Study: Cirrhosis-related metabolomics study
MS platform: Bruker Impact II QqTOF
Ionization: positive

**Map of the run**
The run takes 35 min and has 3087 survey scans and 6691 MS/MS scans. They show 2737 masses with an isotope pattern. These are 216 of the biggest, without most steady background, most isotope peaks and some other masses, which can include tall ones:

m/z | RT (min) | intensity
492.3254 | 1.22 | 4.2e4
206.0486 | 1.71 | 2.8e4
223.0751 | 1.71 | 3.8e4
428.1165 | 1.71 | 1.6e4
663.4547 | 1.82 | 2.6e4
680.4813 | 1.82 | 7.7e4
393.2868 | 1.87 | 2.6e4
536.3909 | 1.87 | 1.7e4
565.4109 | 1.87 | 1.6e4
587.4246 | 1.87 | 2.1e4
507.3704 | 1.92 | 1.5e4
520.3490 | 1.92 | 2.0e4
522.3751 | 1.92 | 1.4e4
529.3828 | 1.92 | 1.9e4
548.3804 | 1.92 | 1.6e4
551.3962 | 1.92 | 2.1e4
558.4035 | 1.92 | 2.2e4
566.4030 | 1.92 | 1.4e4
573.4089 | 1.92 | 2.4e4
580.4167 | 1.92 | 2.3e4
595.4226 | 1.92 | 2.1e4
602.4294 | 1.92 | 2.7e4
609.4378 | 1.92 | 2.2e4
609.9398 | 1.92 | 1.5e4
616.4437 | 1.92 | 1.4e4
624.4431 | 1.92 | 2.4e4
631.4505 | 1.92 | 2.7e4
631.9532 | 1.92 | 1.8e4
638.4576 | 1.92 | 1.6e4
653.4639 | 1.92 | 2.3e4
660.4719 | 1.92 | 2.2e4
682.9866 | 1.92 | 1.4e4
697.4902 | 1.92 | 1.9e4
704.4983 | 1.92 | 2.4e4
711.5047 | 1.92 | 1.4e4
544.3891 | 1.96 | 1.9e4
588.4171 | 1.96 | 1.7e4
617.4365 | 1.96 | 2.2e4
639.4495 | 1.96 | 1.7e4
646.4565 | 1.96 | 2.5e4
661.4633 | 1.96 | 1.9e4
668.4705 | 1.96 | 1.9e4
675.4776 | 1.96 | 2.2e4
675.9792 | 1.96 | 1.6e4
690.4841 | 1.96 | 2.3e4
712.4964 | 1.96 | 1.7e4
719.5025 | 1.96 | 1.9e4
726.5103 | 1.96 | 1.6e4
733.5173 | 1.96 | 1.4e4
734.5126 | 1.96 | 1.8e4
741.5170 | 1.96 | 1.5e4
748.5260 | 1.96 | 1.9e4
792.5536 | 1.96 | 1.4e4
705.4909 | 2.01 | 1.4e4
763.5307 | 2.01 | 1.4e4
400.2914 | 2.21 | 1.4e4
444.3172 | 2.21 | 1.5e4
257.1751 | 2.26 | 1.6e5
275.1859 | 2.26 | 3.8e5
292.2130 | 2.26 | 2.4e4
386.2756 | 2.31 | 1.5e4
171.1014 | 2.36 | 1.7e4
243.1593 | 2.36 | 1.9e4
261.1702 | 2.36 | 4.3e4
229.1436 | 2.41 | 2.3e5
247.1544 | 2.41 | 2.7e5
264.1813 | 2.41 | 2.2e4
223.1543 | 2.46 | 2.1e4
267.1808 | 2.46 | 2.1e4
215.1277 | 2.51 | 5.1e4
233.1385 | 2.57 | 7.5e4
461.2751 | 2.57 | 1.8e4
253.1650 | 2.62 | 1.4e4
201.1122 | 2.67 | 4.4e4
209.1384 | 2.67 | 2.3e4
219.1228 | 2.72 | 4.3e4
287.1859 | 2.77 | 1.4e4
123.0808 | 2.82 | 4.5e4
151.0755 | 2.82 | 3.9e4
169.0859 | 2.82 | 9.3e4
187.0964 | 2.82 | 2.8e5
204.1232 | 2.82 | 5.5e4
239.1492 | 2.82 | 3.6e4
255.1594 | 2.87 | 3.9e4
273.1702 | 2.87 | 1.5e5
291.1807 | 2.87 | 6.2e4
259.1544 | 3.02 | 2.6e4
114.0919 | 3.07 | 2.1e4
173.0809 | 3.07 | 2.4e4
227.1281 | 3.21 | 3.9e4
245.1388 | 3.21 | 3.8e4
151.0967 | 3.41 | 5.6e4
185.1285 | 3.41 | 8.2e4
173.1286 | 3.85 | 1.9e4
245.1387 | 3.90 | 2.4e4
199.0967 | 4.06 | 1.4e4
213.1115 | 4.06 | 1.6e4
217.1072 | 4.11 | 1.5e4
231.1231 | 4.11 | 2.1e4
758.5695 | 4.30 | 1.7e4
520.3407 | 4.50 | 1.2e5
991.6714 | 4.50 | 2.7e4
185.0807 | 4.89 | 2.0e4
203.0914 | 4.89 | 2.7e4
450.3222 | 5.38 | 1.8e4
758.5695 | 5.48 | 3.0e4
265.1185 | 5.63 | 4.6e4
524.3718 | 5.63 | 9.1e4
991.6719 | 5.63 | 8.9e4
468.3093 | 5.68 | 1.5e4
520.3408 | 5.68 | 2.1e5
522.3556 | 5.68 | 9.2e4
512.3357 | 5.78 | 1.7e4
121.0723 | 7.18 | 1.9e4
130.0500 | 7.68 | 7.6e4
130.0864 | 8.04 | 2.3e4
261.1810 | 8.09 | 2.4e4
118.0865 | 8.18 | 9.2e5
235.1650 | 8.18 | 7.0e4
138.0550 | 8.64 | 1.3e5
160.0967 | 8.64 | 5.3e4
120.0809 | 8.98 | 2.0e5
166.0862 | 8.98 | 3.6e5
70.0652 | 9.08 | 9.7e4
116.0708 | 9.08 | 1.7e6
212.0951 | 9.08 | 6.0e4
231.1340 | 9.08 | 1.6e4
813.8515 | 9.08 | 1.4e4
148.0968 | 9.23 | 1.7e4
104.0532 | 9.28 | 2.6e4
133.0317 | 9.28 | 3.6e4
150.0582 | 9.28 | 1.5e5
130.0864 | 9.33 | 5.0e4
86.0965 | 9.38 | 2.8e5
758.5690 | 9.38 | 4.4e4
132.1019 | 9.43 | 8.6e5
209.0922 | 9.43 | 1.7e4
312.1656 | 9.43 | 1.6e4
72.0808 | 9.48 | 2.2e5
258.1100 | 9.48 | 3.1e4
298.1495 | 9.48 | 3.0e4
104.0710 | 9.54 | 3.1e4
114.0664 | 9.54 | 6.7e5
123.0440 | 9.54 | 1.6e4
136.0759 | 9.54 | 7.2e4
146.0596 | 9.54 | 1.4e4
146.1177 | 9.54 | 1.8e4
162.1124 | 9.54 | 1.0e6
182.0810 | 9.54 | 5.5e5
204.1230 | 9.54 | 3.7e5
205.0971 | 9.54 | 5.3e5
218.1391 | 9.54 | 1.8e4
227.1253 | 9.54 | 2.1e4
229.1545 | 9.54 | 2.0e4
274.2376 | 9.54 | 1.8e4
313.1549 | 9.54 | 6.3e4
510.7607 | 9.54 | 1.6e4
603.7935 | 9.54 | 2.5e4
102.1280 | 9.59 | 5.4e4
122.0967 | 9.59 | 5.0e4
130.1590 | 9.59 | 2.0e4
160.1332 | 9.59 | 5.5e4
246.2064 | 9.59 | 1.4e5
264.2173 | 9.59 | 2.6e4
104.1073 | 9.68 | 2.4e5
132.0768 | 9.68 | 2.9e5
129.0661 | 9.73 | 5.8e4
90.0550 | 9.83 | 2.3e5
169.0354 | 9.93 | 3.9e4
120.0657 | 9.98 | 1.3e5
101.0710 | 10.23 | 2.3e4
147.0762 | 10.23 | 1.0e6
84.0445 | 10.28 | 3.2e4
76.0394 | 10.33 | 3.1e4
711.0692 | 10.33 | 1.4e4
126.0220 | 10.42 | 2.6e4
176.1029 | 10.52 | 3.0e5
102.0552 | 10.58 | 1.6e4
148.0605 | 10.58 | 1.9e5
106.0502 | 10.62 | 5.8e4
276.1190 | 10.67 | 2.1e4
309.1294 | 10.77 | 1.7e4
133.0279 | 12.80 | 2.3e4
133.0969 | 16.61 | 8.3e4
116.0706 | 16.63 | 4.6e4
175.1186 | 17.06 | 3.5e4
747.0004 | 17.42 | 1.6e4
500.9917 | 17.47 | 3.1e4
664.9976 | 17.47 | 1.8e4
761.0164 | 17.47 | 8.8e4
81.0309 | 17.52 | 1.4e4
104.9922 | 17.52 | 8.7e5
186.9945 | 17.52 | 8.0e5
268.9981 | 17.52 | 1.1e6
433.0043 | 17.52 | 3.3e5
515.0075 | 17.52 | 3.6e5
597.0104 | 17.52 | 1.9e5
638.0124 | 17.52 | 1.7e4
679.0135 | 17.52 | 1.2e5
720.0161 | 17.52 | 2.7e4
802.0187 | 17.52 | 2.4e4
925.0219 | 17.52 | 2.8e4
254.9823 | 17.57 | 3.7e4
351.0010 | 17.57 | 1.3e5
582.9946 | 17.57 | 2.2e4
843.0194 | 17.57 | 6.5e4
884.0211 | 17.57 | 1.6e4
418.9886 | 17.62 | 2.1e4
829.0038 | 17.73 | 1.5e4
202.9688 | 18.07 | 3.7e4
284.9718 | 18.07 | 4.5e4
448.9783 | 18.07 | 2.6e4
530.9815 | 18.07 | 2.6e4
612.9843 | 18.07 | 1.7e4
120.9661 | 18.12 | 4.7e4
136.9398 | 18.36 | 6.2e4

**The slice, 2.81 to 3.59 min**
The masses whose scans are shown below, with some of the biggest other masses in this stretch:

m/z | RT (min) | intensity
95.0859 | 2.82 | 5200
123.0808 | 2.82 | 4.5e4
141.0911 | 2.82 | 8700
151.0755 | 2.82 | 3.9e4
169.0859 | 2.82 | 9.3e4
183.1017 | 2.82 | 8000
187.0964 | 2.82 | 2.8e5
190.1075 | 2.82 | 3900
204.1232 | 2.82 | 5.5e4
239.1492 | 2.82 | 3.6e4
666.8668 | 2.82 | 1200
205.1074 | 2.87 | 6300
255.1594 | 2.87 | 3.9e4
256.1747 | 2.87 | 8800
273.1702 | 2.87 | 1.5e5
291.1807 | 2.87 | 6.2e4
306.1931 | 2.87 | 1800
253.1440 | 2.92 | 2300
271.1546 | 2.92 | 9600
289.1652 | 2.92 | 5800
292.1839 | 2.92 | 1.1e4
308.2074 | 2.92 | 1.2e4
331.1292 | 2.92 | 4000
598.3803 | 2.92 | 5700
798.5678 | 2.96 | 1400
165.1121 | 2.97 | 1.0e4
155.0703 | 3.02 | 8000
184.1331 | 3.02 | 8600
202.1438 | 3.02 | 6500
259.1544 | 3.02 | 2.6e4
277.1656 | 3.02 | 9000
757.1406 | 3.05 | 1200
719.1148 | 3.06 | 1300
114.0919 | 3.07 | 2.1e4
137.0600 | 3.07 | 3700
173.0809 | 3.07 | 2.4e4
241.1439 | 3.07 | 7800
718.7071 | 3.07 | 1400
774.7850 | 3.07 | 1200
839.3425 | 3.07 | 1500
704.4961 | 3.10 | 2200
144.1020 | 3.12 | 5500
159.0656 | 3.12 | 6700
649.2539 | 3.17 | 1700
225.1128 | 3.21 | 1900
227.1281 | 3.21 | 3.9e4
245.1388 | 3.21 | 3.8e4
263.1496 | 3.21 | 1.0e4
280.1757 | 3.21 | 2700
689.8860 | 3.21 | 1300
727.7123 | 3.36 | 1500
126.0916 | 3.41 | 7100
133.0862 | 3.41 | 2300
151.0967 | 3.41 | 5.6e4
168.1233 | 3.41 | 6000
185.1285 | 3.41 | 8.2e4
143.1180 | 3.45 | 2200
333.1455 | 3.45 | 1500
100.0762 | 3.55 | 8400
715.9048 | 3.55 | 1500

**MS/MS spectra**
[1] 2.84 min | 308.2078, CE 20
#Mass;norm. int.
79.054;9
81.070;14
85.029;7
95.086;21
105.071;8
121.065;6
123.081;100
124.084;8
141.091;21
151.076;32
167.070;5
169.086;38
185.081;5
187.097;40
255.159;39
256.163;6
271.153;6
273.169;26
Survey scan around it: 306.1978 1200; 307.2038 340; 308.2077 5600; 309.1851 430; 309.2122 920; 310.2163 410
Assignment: Ion C14H30NO6+, likely [M+NH4]+ of C14H26O6; structure open. (p = 0.89).
Peaks:
  273.169 C14H25O5+ (H2O + NH3 lost)
  255.159 C14H23O4+ (2 H2O + NH3 lost)
  169.086 C9H13O3+
  167.070 C9H11O3+
  151.076 C9H11O2+
  141.091 C8H13O2+
  123.081 C8H11O+
  121.065 C8H9O+
  105.071 C8H9+
  95.086 C7H11+
  85.029 C4H5O2+
  81.070 C6H9+
  79.054 C6H7+

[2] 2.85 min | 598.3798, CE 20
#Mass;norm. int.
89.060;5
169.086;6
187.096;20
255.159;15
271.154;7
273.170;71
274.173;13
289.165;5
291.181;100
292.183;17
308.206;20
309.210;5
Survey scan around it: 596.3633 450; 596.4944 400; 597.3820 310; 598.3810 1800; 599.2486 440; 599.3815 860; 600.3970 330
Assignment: Appears at about the same time as scan 1, and together they fit one molecule, C14H26O6, as [M+NH4]+ there and [2M+NH4]+ here. From this scan alone: Tentative formulas, best first: C28H56NO12+ 0.55. The first would be C28H52O12 as [M+NH4]+. If C28H56NO12+: peaks explained: 308.206 C14H30NO6+, 291.181 C14H27O6+, 289.165 C14H25O6+, 273.170 C14H25O5+, 271.154 C14H23O5+, 255.159 C14H23O4+, 187.096 C9H15O4+, 169.086 C9H13O3+, 89.060 C4H9O2+. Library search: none.

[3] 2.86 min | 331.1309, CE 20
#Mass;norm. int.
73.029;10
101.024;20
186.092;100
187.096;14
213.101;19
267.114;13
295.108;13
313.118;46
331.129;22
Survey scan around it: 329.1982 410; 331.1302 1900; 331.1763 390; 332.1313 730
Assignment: Tentative composition C17H19N2O5+. (p = 0.69).
Peaks:
  331.129 C17H19N2O5+ (precursor)
  313.118 C17H17N2O4+ (H2O lost)
  295.108 C17H15N2O3+ (2 H2O lost)
  267.114 C16H15N2O2+ (CH2O2 + H2O lost)
  213.101 C13H13N2O+
  186.092 C12H12NO+
  101.024 C4H5O3+
  73.029 C3H5O2+

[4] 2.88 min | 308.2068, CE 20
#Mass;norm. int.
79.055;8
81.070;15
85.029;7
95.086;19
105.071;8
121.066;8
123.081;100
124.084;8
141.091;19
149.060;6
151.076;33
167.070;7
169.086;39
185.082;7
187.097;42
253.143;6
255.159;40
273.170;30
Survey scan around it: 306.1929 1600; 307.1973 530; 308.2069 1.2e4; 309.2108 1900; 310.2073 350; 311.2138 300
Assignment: Ion C14H30NO6+, likely [M+NH4]+ of C14H26O6; structure open. (p = 0.89).
Peaks:
  273.170 C14H25O5+ (H2O + NH3 lost)
  255.159 C14H23O4+ (2 H2O + NH3 lost)
  169.086 C9H13O3+
  167.070 C9H11O3+
  151.076 C9H11O2+
  149.060 C9H9O2+
  141.091 C8H13O2+
  123.081 C8H11O+
  121.066 C8H9O+
  105.071 C8H9+
  95.086 C7H11+
  85.029 C4H5O2+
  81.070 C6H9+
  79.055 C6H7+

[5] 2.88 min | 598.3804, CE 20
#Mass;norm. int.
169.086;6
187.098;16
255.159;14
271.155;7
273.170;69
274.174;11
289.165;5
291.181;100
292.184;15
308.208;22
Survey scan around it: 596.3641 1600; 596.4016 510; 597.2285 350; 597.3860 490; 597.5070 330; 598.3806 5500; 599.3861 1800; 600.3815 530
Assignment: Comes out with scan 1, and together they fit one molecule, C14H26O6, as [M+NH4]+ there and [2M+NH4]+ here. From this scan alone: Tentative formulas, best first: C28H56NO12+ 0.56. The first would be C28H52O12 as [M+NH4]+. If C28H56NO12+: assigned ions: 308.208 C14H30NO6+, 291.181 C14H27O6+, 289.165 C14H25O6+, 273.170 C14H25O5+, 271.155 C14H23O5+, 255.159 C14H23O4+, 187.098 C9H15O4+, 169.086 C9H13O3+. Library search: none.

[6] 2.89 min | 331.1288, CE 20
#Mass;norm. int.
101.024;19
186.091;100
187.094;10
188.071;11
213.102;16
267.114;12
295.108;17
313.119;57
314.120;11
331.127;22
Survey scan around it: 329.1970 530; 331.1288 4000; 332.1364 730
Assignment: Tentative composition C17H19N2O5+. (p = 0.69).
Peaks:
  331.127 C17H19N2O5+ (precursor)
  313.119 C17H17N2O4+ (H2O lost)
  295.108 C17H15N2O3+ (2 H2O lost)
  267.114 C16H15N2O2+ (CH2O2 + H2O lost)
  213.102 C13H13N2O+
  188.071 C11H10NO2+
  186.091 C12H12NO+
  101.024 C4H5O3+

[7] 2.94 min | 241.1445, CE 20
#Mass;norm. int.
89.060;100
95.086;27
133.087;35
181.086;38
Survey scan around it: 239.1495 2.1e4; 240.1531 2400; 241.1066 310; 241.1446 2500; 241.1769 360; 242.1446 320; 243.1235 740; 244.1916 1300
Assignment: Tentative composition C13H21O4+. This scan alone may not settle the call. (p = 0.80).
Peaks:
  181.086 C10H13O3+ (C3H8O lost)
  133.087 C6H13O3+
  95.086 C7H11+
  89.060 C4H9O2+

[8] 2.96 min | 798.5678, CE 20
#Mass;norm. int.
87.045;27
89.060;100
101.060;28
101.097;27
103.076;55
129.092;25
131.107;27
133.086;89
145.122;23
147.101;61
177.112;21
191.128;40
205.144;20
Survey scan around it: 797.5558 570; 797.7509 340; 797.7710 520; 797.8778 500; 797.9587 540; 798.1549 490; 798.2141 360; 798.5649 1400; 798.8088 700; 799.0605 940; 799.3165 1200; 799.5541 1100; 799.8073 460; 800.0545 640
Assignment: Fragments with one fitting formula: 129.092 C7H13O2+, 89.060 C4H9O2+, 87.045 C4H7O2+. Often a marker: 89.060 (polyethylene glycol unit); isomers are possible. Formula: undetermined. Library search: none. The spectrum may be mixed.

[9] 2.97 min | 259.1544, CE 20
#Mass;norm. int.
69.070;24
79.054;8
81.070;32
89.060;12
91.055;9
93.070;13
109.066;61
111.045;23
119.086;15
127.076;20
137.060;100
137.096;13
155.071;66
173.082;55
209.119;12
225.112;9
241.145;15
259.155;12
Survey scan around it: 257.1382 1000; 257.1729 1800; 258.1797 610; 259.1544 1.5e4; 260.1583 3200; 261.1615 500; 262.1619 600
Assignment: The ion is C13H23O5+. (p = 0.99).
Peaks:
  259.155 C13H23O5+ (precursor)
  241.145 C13H21O4+ (H2O lost)
  225.112 C12H17O4+
  209.119 C12H17O3+
  173.082 C8H13O4+ (C5H10O lost)
  155.071 C8H11O3+
  137.096 C9H13O+
  137.060 C8H9O2+
  127.076 C7H11O2+
  119.086 C9H11+
  111.045 C6H7O2+
  109.066 C7H9O+
  93.070 C7H9+
  91.055 C7H7+
  89.060 C4H9O2+
  81.070 C6H9+
  79.054 C6H7+
  69.070 C5H9+

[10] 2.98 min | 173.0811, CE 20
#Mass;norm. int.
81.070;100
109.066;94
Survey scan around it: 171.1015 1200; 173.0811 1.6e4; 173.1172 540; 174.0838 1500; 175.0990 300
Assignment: Appears at about the same time as scan 9, which has this ion among its fragments, so it may be a piece broken off in the ion source. Without that clue: Ion C8H13O4+, likely [M+H]+ of C8H12O4; structure open. This scan alone may not settle the call. (p = 0.78).
Structure candidates for C8H12O4 [M+H]+, most likely first:
  3-Isopropenylpentanedioic acid, C=C(C)C(CC(=O)O)CC(=O)O 0.19
  CC1(O)CC(C=O)=CC(CO)O1 0.03
  other 0.78
Peaks:
  109.066 C7H9O+ (CH2O2 + H2O lost)
  81.070 C6H9+ (C2H4O4 lost)

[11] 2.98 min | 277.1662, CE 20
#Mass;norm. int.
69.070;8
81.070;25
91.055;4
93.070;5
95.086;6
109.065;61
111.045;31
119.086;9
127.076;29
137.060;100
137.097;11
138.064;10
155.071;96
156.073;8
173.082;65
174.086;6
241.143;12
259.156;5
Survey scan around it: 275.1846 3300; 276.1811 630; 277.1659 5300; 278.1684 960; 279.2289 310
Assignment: Tentative composition C13H25O6+. This ion alone may not settle the call. (p = 0.87).
Peaks:
  259.156 C13H23O5+ (H2O lost)
  241.143 C13H21O4+ (2 H2O lost)
  173.082 C8H13O4+
  137.097 C9H13O+
  137.060 C8H9O2+
  127.076 C7H11O2+
  119.086 C9H11+
  111.045 C6H7O2+
  109.065 C7H9O+
  95.086 C7H11+
  93.070 C7H9+
  91.055 C7H7+
  81.070 C6H9+
  69.070 C5H9+

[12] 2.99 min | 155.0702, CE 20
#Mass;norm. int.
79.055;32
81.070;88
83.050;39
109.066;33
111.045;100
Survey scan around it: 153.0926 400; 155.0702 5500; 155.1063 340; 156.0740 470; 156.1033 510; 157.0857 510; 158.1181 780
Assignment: Comes out with scan 9, whose fragments include this mass, so it may be a piece formed before the scan. Going by this scan only: Ion C8H11O3+, likely [M+H]+ of C8H10O3; structure open. (p = 0.78).
Peaks:
  111.045 C6H7O2+ (C2H4O lost)
  109.066 C7H9O+ (CH2O2 lost)
  83.050 C5H7O+ (C3H4O2 lost)
  81.070 C6H9+ (C2H2O3 lost)
  79.055 C6H7+ (C2H4O3 lost)

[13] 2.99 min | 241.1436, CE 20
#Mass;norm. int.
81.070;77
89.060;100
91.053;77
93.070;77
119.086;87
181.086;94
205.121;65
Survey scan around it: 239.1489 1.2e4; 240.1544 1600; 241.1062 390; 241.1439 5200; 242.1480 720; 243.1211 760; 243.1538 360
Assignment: Comes out with scan 9, whose fragments include this mass, so it may be a piece broken off in the ion source. Without that clue: Tentative composition C13H21O4+. (p = 0.73).
Peaks:
  181.086 C10H13O3+ (C3H8O lost)
  119.086 C9H11+
  93.070 C7H9+
  91.053 C7H7+
  89.060 C4H9O2+
  81.070 C6H9+

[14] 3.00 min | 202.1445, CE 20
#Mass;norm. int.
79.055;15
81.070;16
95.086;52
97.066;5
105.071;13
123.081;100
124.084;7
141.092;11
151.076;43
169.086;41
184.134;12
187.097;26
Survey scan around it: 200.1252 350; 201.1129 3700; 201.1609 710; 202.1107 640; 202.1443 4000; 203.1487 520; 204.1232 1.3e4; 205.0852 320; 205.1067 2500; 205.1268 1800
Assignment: The ion is C10H20NO3+. (p = 0.99).
Peaks:
  184.134 C10H18NO2+ (H2O lost)
  141.092 C8H13O2+ (C2H7NO lost)
  123.081 C8H11O+
  105.071 C8H9+
  97.066 C6H9O+
  95.086 C7H11+
  81.070 C6H9+
  79.055 C6H7+

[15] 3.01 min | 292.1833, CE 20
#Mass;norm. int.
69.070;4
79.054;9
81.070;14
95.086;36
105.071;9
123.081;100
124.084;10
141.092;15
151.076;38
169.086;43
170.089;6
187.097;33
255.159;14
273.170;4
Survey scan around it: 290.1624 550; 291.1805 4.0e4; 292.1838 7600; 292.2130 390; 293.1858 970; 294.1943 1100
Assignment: Ion C14H27O6+, likely [M+H]+ of C14H26O6; structure open. The selected precursor is its M+1 isotope peak. (p = 0.76)

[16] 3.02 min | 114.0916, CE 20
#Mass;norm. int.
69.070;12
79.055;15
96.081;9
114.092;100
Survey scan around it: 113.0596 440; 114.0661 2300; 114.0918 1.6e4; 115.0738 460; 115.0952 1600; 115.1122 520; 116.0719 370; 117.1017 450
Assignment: Likely Caprolactam, OC1=NCCCCC1 (C6H11NO, [M+H]+). (p = 0.71).
Structure candidates for C6H11NO [M+H]+, most likely first:
  Caprolactam, OC1=NCCCCC1 0.71
  other 0.29
Peaks:
  114.092 C6H12NO+ (precursor)
  96.081 C6H10N+ (H2O lost)
  79.055 C6H7+ (H2O + NH3 lost)
  69.070 C5H9+ (CH3NO lost)

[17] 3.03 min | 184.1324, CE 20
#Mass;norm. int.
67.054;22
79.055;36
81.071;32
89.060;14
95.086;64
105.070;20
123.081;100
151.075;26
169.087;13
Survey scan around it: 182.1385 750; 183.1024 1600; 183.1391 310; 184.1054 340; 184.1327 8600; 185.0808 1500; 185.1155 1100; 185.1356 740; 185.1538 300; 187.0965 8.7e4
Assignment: Elutes with scan 14, which has this ion among its fragments, so it may be a piece formed before the scan. From this scan alone: The ion is C10H18NO2+. (p = 1.00).
Peaks:
  123.081 C8H11O+ (C2H7NO lost)
  105.070 C8H9+
  95.086 C7H11+ (C3H7NO2 lost)
  81.071 C6H9+
  79.055 C6H7+
  67.054 C5H7+

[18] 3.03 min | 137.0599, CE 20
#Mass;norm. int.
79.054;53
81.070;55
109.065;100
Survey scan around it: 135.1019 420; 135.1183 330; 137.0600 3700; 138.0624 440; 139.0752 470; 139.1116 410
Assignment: Comes out with scan 9, which has this ion among its fragments, so it may be a piece broken off in the ion source. From this scan alone: The ion is C8H9O2+. (p = 1.00).
Peaks:
  109.065 C7H9O+ (CO lost)
  81.070 C6H9+ (C2O2 lost)
  79.054 C6H7+ (C2H2O2 lost)

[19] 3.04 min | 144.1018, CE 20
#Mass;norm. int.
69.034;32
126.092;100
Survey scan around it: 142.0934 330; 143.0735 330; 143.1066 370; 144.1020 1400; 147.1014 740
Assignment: The ion is C7H14NO2+. (p = 0.99).
Peaks:
  126.092 C7H12NO+ (H2O lost)
  69.034 C4H5O+ (C3H9NO lost)

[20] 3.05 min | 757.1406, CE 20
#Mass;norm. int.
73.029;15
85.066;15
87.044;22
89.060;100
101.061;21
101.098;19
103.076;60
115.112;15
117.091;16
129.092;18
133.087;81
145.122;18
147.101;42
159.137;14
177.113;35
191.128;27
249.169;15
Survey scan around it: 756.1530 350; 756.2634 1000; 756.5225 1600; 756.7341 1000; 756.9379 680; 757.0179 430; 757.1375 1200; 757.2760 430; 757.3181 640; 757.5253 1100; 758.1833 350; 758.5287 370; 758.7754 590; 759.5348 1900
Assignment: Fragments with one fitting formula: 101.098 C6H13O+, 101.061 C5H9O2+, 89.060 C4H9O2+, 87.044 C4H7O2+, 85.066 C5H9O+, 73.029 C3H5O2+. Often a marker: 89.060 (polyethylene glycol unit); isomers are possible. Tentative formulas, best first: C38H29O17+ 0.16; C31H33O22+ 0.08. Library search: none. The spectrum may be mixed.

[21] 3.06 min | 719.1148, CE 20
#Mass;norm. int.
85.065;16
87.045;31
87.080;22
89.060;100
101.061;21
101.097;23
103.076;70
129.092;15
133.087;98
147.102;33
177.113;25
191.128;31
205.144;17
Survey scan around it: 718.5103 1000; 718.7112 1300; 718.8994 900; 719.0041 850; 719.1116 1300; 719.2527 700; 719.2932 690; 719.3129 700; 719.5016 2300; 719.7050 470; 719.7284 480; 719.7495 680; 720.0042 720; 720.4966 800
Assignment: Fragments with one fitting formula: 103.076 C5H11O2+, 101.097 C6H13O+, 101.061 C5H9O2+, 89.060 C4H9O2+, 87.045 C4H7O2+. Often a marker: 89.060 (polyethylene glycol unit); isomers are possible. Tentative formulas, best first: C24H31O25+ 0.39; C31H27O20+ 0.09. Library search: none. The spectrum may be mixed.

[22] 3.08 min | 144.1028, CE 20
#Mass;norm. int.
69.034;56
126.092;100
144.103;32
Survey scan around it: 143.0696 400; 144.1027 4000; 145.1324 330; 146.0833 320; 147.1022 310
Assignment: The ion is C7H14NO2+. (p = 0.99).
Peaks:
  144.103 C7H14NO2+ (precursor)
  126.092 C7H12NO+ (H2O lost)
  69.034 C4H5O+ (C3H9NO lost)

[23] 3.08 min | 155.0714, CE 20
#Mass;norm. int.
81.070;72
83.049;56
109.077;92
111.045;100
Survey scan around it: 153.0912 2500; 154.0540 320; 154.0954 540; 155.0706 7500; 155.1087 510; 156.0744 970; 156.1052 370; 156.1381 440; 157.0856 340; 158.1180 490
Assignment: Elutes with scan 9, whose fragments include this mass, so it may be a piece broken off in the ion source. Going by this scan only: Tentative composition C8H11O3+. This scan alone may not settle the call. (p = 0.90).
Peaks:
  111.045 C6H7O2+ (C2H4O lost)
  83.049 C5H7O+ (C3H4O2 lost)
  81.070 C6H9+ (C2H2O3 lost)

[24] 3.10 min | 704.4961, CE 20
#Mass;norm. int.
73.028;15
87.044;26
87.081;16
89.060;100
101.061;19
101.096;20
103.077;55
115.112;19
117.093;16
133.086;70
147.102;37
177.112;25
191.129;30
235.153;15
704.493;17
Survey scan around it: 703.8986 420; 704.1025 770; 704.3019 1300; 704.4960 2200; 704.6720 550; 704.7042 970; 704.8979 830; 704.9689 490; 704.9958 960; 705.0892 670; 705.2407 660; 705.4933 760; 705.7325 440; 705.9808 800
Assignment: Fragments with one fitting formula: 117.093 C6H13O2+, 103.077 C5H11O2+, 101.061 C5H9O2+, 89.060 C4H9O2+, 87.044 C4H7O2+, 73.028 C3H5O2+. Often a marker: 89.060 (polyethylene glycol unit); isomers are possible. Tentative formulas, best first: C37H70NO11+ 0.37. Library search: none. The spectrum may be mixed.

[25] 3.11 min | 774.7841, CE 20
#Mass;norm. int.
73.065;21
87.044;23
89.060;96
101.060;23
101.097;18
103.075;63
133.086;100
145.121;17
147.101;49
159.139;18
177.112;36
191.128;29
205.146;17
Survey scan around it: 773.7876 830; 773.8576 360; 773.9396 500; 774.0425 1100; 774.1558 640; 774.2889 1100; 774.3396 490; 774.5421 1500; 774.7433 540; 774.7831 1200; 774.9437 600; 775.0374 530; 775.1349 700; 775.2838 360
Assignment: Fragments with one fitting formula: 89.060 C4H9O2+, 87.044 C4H7O2+. Often a marker: 89.060 (polyethylene glycol unit); isomers are possible. Formula: undetermined. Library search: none. The spectrum may be mixed.

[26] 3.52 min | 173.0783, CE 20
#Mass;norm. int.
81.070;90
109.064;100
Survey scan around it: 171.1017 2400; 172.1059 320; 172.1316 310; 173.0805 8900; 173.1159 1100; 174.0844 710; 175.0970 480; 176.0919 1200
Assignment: This mass peaks at the same time as that of scan 9, whose fragments include this mass, so it may be a piece formed before the scan. Going by this scan only: Tentative composition C6H14NaO4+. This ion alone may not settle the call. Much of the strong signal is not assigned to this ion.

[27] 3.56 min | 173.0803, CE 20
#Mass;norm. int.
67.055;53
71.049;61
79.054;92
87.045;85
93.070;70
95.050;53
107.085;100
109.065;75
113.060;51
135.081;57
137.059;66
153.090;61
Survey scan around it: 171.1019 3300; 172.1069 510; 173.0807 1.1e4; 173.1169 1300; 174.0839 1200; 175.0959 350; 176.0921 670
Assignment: This mass peaks at the same time as that of scan 9, which has this ion among its fragments, so it may be a piece broken off in the ion source. Going by this scan only: Tentative composition C8H13O4+. (p = 0.76).
Peaks:
  137.059 C8H9O2+ (2 H2O lost)
  113.060 C6H9O2+ (C2H4O2 lost)
  109.065 C7H9O+ (CH2O2 + H2O lost)
  95.050 C6H7O+ (C2H6O3 lost)
  93.070 C7H9+ (CH4O4 lost)
  87.045 C4H7O2+ (C4H6O2 lost)
  79.054 C6H7+ (C2H6O4 lost)
  71.049 C4H7O+
  67.055 C5H7+

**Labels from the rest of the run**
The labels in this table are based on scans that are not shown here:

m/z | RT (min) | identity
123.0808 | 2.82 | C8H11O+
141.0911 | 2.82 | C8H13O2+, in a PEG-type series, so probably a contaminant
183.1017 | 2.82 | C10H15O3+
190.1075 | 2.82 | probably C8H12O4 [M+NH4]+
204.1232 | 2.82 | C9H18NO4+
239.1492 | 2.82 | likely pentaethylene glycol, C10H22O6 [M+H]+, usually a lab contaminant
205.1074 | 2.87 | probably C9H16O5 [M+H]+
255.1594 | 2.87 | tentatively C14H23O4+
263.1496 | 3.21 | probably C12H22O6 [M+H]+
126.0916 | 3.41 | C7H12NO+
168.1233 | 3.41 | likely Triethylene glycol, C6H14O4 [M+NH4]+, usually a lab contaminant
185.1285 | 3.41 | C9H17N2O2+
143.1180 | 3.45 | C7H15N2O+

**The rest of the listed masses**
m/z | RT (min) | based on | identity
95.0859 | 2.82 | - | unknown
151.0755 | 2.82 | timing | probably [M+H-2H2O]+ of the molecule that gives 204.1232 (C9H14O4)
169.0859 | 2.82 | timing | probably [M+H-2H2O]+ of the molecule that gives 205.1074 (C9H16O5)
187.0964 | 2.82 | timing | probably [M+H-H2O]+ of the molecule that gives 205.1074 (C9H16O5)
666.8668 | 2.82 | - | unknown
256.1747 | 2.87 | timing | probably [M+NH4]+ of the molecule that gives 239.1492 (likely pentaethylene glycol), usually a lab contaminant
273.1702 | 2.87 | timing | probably [M+H-H2O]+ of the molecule that gives 308.2074 (C14H26O6)
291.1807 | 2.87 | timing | probably [M+H]+ of the molecule that gives 308.2074 (C14H26O6)
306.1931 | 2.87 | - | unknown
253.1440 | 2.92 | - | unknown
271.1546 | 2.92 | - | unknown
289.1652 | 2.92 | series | probably an ethoxylated polymer, one of a series with steps of C2H4O
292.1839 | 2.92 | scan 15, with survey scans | probably an isotope peak of 291.1807
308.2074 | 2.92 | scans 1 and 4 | probably C14H26O6 [M+NH4]+
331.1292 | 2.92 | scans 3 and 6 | tentatively C17H19N2O5+
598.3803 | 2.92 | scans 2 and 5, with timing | probably [2M+NH4]+ of the molecule that gives 308.2074 (C14H26O6)
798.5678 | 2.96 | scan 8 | unknown
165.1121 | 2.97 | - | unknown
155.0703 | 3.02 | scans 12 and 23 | probably C8H10O3 [M+H]+
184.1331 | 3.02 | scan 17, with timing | C10H18NO2+, probably an in-source fragment of the molecule that gives 202.1438 (C10H20NO3+)
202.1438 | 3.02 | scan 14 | C10H20NO3+
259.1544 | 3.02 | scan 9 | C13H23O5+
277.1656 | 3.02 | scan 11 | tentatively C13H25O6+
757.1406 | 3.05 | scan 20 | unknown
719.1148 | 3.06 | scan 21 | unknown
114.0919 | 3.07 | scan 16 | likely Caprolactam, C6H11NO [M+H]+, usually a lab contaminant
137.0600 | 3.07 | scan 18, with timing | C8H9O2+, probably an in-source fragment of the molecule that gives 277.1656 (tentatively C13H25O6+)
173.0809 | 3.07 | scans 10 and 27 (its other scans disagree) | probably C8H12O4 [M+H]+
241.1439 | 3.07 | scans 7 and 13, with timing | C13H21O4+, probably an in-source fragment of the molecule that gives 277.1656 (tentatively C13H25O6+)
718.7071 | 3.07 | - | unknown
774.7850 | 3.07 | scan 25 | unknown
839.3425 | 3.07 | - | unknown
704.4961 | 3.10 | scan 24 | unknown
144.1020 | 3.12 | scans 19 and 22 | C7H14NO2+
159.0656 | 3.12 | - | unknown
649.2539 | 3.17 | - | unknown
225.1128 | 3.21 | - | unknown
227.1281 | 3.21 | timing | probably [M+H-2H2O]+ of the molecule that gives 263.1496 (C12H22O6)
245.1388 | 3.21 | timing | probably [M+H-H2O]+ of the molecule that gives 263.1496 (C12H22O6)
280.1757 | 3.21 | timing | probably [M+NH4]+ of the molecule that gives 263.1496 (C12H22O6)
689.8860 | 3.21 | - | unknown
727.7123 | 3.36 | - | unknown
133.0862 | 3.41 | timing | probably [M+H-H2O]+ of the molecule that gives 168.1233 (likely Triethylene glycol), usually a lab contaminant
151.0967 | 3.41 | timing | probably [M+H]+ of the molecule that gives 168.1233 (likely Triethylene glycol), usually a lab contaminant
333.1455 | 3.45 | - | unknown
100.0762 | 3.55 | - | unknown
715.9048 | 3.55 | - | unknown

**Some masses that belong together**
- At 2.82 min, 2 masses probably come from one molecule, likely pentaethylene glycol (C10H22O6), usually a lab contaminant: 239.1492 [M+H]+ and 256.1747 [M+NH4]+.
- At 2.82 min, 2 masses probably come from one molecule, C9H14O4: 204.1232 [M+NH4]+ and 151.0755 [M+H-2H2O]+.
- At 2.87 min, 3 masses probably come from one molecule, C9H16O5: 205.1074 [M+H]+, 187.0964 [M+H-H2O]+ and 169.0859 [M+H-2H2O]+.
- At 2.92 min, 4 masses probably come from one molecule, C14H26O6: 308.2074 [M+NH4]+, 291.1807 [M+H]+, 273.1702 [M+H-H2O]+ and 598.3803 [2M+NH4]+.
- At 3.21 min, 4 masses probably come from one molecule, C12H22O6: 263.1496 [M+H]+, 280.1757 [M+NH4]+, 245.1388 [M+H-H2O]+ and 227.1281 [M+H-2H2O]+.
- At 3.41 min, 3 masses probably come from one molecule, likely Triethylene glycol (C6H14O4), usually a lab contaminant: 168.1233 [M+NH4]+, 151.0967 [M+H]+ and 133.0862 [M+H-H2O]+.